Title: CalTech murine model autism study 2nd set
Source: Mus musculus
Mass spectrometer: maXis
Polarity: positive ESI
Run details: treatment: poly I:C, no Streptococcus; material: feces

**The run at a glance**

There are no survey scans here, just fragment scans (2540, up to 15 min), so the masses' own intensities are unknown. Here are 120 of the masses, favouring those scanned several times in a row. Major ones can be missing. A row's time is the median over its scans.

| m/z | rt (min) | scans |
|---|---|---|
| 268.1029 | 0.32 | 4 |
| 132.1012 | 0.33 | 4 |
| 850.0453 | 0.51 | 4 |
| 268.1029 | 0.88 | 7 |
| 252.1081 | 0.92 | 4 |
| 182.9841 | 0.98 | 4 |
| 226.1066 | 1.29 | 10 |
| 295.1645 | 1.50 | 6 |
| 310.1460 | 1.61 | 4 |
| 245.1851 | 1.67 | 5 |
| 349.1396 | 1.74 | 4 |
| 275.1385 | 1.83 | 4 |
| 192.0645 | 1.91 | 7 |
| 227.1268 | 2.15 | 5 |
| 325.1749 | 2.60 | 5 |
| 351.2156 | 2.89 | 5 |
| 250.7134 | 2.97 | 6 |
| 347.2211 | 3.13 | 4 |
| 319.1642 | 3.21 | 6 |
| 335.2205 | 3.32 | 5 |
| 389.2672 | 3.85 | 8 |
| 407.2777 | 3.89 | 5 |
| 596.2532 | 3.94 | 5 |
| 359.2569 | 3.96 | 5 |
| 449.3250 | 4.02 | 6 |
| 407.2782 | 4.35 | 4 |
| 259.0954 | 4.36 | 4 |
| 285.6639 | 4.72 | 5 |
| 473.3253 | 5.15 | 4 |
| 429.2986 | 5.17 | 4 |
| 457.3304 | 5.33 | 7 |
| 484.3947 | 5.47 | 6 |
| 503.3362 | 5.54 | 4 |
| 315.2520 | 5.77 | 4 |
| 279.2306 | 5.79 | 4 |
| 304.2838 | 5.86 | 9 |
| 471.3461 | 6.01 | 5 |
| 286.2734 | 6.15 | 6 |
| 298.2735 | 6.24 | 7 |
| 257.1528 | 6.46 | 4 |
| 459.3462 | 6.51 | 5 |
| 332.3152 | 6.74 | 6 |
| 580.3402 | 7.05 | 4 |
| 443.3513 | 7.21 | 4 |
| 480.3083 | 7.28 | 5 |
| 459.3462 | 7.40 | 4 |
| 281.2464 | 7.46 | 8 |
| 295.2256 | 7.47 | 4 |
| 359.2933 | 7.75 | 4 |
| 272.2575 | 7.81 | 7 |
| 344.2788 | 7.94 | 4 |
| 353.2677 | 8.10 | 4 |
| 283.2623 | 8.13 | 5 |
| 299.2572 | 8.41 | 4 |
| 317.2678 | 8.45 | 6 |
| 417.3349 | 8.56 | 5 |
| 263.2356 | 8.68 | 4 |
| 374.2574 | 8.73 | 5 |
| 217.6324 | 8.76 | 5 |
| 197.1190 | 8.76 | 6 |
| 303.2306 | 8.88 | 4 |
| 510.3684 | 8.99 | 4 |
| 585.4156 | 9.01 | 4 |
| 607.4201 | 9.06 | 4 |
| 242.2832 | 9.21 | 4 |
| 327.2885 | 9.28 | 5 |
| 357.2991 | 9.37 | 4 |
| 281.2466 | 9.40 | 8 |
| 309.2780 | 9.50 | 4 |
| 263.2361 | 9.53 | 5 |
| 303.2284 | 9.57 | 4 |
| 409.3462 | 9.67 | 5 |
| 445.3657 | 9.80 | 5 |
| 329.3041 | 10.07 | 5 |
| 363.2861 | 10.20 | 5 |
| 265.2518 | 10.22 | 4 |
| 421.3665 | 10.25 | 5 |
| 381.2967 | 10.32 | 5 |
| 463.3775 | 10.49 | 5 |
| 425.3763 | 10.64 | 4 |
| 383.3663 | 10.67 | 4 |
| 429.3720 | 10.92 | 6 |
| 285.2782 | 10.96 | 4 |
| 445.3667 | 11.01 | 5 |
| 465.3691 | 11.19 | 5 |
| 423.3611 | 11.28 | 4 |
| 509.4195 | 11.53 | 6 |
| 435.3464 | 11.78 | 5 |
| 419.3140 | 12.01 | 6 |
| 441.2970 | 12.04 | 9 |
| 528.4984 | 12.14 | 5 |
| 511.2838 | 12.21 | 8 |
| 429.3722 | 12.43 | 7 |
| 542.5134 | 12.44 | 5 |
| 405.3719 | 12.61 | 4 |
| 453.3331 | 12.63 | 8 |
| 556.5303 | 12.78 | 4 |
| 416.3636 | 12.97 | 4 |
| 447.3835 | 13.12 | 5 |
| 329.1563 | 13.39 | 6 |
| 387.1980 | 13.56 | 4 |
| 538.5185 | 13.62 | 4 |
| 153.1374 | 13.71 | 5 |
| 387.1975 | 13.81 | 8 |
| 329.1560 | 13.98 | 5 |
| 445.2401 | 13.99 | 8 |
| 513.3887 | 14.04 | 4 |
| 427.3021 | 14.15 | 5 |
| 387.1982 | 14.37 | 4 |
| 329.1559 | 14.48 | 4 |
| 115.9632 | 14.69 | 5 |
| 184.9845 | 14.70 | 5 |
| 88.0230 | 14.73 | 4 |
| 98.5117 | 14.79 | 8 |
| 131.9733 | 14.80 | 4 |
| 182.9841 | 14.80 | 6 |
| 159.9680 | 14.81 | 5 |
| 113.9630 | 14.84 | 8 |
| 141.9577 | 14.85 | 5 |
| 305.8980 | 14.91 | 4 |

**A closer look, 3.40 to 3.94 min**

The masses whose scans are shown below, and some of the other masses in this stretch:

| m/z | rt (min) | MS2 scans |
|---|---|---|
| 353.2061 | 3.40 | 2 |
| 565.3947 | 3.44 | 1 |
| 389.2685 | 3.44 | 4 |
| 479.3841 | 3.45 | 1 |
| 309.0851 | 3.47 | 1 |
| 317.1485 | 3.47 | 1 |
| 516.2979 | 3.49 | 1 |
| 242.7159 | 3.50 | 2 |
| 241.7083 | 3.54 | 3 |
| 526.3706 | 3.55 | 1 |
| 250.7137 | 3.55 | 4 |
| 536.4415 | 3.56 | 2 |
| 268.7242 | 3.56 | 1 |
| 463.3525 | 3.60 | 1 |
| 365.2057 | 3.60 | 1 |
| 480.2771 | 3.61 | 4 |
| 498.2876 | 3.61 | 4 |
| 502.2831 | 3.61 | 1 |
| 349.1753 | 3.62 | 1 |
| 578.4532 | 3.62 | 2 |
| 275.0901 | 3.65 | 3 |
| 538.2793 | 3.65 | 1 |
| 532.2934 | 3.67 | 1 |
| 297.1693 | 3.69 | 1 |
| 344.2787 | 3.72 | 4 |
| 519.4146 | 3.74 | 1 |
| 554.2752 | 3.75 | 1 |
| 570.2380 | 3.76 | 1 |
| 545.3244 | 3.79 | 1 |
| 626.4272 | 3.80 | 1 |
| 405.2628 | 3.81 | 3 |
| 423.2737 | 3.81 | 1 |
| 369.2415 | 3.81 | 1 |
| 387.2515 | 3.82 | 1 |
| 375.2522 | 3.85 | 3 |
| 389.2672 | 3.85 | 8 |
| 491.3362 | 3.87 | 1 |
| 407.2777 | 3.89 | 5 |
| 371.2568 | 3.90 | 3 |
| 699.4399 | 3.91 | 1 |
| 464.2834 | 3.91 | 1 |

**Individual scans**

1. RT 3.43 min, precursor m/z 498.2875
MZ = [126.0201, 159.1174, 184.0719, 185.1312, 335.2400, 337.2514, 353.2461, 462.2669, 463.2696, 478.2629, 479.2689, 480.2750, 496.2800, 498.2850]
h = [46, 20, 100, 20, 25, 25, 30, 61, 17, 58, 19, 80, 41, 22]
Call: Losses from the precursor: H2O to 480.2750.

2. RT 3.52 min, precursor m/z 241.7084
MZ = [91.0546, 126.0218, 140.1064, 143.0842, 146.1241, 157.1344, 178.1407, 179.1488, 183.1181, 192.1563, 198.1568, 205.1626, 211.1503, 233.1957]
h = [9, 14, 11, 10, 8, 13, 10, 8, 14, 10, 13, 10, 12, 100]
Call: No annotation.

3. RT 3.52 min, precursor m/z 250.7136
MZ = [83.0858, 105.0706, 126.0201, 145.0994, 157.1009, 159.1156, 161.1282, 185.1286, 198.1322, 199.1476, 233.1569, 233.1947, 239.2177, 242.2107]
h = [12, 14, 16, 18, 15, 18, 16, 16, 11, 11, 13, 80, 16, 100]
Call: No annotation.

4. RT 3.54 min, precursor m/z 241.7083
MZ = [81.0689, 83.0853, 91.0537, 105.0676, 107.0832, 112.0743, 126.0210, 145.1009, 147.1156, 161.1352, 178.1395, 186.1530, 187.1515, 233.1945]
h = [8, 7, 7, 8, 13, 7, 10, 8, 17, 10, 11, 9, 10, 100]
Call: No annotation.

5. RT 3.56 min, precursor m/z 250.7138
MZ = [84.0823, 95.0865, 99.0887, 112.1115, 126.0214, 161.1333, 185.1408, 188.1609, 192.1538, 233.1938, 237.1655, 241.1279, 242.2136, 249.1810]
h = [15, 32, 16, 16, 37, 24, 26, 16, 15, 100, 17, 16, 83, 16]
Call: Unknown.

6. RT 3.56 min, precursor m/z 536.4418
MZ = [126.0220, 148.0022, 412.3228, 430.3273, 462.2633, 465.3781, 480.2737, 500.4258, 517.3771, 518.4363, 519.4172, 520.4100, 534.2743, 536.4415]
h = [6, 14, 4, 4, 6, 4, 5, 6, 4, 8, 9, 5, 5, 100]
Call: Ion formula probably C31H58N3O4+.

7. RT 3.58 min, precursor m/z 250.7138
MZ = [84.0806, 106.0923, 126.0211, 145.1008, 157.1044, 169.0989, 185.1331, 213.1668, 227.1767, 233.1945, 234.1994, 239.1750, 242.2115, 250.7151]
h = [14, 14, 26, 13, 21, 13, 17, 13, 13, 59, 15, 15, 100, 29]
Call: Not annotated.

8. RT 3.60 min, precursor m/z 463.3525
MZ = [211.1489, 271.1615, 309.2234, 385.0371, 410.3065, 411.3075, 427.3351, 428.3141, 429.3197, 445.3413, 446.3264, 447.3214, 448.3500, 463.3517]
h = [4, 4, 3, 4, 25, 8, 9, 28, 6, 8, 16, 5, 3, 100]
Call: Ion formula probably C27H47N2O4+.

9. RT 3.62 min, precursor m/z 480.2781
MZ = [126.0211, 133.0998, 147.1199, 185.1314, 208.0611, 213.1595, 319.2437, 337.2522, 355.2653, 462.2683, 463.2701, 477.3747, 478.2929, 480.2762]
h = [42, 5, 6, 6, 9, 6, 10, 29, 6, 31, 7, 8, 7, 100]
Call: Ion formula probably C26H42NO5S+. Estimated probability 0.81.
Peaks:
  m/z 126.0211 C2H8NO3S+
  m/z 133.0998 C10H13+
  m/z 147.1199 C8H19S+
  m/z 185.1314 C14H17+
  m/z 319.2437 C21H35S+ (C5H7NO5 lost)
  m/z 337.2522 C24H33O+
  m/z 355.2653 C21H39O2S+ (C5H3NO3 lost)
  m/z 480.2762 precursor

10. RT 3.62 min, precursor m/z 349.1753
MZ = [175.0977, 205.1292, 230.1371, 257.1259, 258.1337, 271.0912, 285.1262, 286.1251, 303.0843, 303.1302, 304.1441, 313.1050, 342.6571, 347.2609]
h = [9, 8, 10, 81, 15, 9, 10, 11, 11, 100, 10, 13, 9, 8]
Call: Ion formula probably C18H25N2O5+. Some main peaks are unassigned, so the spectrum may be mixed.

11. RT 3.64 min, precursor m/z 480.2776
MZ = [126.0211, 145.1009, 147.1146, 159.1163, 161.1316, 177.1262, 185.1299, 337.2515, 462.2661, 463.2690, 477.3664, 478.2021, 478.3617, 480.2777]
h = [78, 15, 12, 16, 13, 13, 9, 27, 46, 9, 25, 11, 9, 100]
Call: Ion formula C26H42NO5S+; adduct and structure open. Estimated probability 0.97. Class: Steroids and steroid derivatives.
Peaks:
  m/z 126.0211 C2H8NO3S+
  m/z 145.1009 C11H13+
  m/z 159.1163 C12H15+
  m/z 161.1316 C12H17+
  m/z 177.1262 C12H17O+
  m/z 337.2515 C24H33O+
  m/z 462.2661 C26H40NO4S+ (H2O lost)
  m/z 480.2777 precursor

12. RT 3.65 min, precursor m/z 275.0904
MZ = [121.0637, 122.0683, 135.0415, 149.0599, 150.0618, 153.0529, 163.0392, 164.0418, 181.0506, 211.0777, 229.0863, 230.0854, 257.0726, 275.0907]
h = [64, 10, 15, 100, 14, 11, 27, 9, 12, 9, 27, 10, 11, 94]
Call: Ion C15H15O5+, likely [M+H]+ of C15H14O5; structure open. A better scan would help confirm this. Estimated probability 0.78.
Peaks:
  m/z 121.0637 C8H9O+ (C7H6O4 lost)
  m/z 149.0599 C9H9O2+ (C6H6O3 lost)
  m/z 153.0529 C8H9O3+ (C7H6O2 lost)
  m/z 275.0907 precursor

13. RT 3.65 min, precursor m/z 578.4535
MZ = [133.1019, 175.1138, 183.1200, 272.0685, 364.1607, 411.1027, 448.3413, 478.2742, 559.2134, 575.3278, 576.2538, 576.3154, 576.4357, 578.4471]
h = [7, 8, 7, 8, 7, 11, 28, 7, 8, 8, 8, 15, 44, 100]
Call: Ion formula probably C33H60N3O5+. A better scan would help confirm this.

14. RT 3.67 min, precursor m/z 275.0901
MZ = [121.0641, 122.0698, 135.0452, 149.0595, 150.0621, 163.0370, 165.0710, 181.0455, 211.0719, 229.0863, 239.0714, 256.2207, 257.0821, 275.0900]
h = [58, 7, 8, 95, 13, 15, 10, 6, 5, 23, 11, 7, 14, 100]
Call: Ion C15H15O5+, likely [M+H]+ of C15H14O5; structure open. A better scan would help confirm this. Estimated probability 0.77.
Peaks:
  m/z 121.0641 C8H9O+ (C7H6O4 lost)
  m/z 149.0595 C9H9O2+ (C6H6O3 lost)
  m/z 275.0900 precursor

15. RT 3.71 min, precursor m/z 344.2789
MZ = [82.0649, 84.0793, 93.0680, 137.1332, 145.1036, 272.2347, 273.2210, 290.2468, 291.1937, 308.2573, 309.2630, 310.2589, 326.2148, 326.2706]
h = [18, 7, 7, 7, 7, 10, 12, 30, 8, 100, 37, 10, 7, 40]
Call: Ion formula C19H38NO4+; adduct and structure open. Estimated probability 0.98.
Peaks:
  m/z 82.0649 C5H8N+
  m/z 273.2210 C19H29O+
  m/z 290.2468 C19H32NO+ (3 H2O lost)
  m/z 308.2573 C19H34NO2+ (2 H2O lost)

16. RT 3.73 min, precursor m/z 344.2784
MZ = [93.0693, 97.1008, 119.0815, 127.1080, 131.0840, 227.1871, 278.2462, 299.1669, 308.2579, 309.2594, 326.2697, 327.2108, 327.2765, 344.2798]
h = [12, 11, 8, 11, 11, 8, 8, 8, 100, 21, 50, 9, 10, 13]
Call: Ion formula C19H38NO4+; adduct and structure open. Estimated probability 0.98.
Peaks:
  m/z 93.0693 C7H9+
  m/z 97.1008 C7H13+
  m/z 131.0840 C10H11+
  m/z 278.2462 C18H32NO+
  m/z 308.2579 C19H34NO2+ (2 H2O lost)
  m/z 344.2798 precursor

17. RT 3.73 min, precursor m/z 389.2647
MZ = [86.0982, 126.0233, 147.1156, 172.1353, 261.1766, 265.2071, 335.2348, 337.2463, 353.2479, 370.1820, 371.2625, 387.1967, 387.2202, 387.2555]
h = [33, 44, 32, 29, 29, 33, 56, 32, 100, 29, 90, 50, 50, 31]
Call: Fragments with one fitting formula: 147.1156 C11H15+.

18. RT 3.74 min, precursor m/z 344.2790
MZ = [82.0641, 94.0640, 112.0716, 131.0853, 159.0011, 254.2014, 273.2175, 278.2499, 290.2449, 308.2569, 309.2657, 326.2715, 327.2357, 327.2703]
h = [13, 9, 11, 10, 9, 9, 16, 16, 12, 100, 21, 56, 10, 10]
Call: Ion formula C19H38NO4+; adduct and structure open. Estimated probability 0.98.
Peaks:
  m/z 82.0641 C5H8N+
  m/z 94.0640 C6H8N+
  m/z 131.0853 C10H11+
  m/z 308.2569 C19H34NO2+ (2 H2O lost)

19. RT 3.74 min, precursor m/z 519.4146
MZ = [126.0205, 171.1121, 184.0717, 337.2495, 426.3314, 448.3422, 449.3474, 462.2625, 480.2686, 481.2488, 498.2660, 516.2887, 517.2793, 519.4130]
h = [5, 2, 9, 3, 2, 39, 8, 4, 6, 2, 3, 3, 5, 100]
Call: Ion formula probably C31H55N2O4+. This ion alone may not settle the call.

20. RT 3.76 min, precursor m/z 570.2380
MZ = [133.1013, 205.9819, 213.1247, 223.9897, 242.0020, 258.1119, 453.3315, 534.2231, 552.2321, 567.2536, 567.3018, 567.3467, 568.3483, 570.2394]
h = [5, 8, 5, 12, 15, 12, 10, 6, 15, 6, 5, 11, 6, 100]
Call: No annotation.

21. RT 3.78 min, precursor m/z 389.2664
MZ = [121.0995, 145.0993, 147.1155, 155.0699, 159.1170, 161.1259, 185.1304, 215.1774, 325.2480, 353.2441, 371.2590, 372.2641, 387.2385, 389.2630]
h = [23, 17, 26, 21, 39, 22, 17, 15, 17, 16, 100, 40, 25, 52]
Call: Losses from the precursor: 2 H2O to 353.2441. Fragments with one fitting formula: 155.0699 C8H11O3+, 147.1155 C11H15+.

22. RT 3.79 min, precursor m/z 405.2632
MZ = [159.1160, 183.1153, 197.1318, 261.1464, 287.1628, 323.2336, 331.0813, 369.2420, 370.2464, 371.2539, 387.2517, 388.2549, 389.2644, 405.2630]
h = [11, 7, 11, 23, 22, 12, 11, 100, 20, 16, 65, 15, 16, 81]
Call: Ion formula C24H37O5+; adduct and structure open. Estimated probability 1.00.
Chance of each structure for C24H36O5 [M+H]+:
  2beta,3beta-Dihydroxy-6-oxo-5alpha-chol-7-en-24-oic acid, CC(CCC(=O)O)C1CCC2C3=CC(=O)C4CC(O)C(O)CC4(C)C3CCC21C (0.15)
  3alpha,11-Dihydroxy-12-oxo-5beta-chol-9(11)-en-24-oic Acid, CC(CCC(=O)O)C1CCC2C3CCC4CC(O)CCC4(C)C3=C(O)C(=O)C12C (0.06)
  3alpha-Hydroxy-1,7-dioxo-5beta-cholan-24-oic Acid, CC(CCC(=O)O)C1CCC2C3C(=O)CC4CC(O)CC(=O)C4(C)C3CCC12C (0.03)
  none of these (0.76)
Peaks:
  m/z 159.1160 C12H15+
  m/z 183.1153 C14H15+
  m/z 197.1318 C15H17+
  m/z 261.1464 C16H21O3+ (C8H16O2 lost)
  m/z 287.1628 C18H23O3+ (C6H14O2 lost)
  m/z 369.2420 C24H33O3+ (2 H2O lost)
  m/z 387.2517 C24H35O4+ (H2O lost)
  m/z 405.2630 precursor

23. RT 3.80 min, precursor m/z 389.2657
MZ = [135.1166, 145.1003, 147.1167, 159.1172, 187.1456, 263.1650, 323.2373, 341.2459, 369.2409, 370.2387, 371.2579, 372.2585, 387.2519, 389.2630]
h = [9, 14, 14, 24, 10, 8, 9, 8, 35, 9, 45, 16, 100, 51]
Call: Ion formula probably C22H38NaO4+.

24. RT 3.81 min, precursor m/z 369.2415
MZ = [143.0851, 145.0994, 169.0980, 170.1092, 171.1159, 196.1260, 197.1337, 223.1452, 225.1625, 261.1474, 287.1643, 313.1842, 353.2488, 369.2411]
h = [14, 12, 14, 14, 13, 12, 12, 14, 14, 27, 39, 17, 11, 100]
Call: Ion formula probably C24H33O3+. Possibly formed in the source.

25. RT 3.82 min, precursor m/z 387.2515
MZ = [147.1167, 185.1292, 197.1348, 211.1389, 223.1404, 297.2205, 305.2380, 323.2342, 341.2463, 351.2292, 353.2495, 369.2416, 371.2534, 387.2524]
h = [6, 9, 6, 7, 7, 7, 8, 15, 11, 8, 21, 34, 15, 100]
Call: Ion formula C24H35O4+; adduct and structure open.

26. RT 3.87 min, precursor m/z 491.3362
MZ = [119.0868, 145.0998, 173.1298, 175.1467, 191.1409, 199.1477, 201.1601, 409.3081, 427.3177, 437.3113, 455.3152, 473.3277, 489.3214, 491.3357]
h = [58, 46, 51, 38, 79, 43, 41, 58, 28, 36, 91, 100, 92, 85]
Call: Ion formula C29H47O6+; adduct and structure open.

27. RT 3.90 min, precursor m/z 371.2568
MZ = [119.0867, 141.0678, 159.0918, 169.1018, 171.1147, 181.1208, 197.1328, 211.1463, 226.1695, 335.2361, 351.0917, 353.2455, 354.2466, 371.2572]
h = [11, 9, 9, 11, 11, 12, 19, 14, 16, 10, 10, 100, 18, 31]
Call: Ion formula C24H35O3+; adduct and structure open. Estimated probability 0.96.
Peaks:
  m/z 181.1208 C11H17O2+ (C13H18O lost)
  m/z 211.1463 C16H19+ (C8H16O3 lost)
  m/z 226.1695 C17H22+•
  m/z 335.2361 C24H31O+ (2 H2O lost)
  m/z 353.2455 C24H33O2+ (H2O lost)
  m/z 371.2572 precursor

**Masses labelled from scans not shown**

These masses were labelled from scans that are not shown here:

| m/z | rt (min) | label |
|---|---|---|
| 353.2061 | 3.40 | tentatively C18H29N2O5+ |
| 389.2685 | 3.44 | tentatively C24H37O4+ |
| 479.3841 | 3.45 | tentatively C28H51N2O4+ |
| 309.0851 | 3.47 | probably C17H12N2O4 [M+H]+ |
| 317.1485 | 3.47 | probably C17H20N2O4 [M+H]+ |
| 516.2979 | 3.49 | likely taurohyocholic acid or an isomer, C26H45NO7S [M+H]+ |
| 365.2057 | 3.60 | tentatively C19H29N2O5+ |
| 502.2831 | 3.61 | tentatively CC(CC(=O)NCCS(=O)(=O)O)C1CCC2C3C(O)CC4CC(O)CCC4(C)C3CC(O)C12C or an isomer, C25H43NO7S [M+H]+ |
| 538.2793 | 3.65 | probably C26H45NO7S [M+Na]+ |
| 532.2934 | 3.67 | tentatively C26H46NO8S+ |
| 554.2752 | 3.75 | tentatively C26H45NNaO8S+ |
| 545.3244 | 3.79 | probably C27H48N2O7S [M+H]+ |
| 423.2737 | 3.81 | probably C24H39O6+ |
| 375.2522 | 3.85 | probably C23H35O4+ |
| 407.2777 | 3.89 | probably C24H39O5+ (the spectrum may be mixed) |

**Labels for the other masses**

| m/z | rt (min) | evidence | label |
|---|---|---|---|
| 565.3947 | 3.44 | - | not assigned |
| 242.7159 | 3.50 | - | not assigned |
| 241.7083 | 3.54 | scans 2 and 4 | not assigned |
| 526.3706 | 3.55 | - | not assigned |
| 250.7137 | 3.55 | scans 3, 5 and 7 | not assigned |
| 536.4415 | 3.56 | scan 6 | tentatively C31H58N3O4+ |
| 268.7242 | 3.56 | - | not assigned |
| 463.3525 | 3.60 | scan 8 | tentatively C27H47N2O4+ |
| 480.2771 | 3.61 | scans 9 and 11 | tentatively C26H42NO5S+ |
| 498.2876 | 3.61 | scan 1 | not assigned |
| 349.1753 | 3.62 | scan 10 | tentatively C18H25N2O5+ (the spectrum may be mixed) |
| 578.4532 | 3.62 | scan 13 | tentatively C33H60N3O5+ |
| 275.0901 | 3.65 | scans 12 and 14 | probably C15H14O5 [M+H]+ |
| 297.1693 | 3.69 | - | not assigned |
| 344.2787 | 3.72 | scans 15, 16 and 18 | C19H38NO4+ |
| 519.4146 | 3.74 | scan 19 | tentatively C31H55N2O4+ |
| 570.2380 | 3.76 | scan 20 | not assigned |
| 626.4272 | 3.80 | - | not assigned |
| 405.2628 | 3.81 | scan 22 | C24H37O5+ |
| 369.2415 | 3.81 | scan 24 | tentatively C24H33O3+ |
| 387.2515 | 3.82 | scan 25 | probably C24H35O4+ |
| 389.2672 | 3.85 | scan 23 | tentatively C22H38NaO4+ |
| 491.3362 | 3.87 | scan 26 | probably C29H47O6+ |
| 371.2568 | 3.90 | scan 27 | C24H35O3+ |
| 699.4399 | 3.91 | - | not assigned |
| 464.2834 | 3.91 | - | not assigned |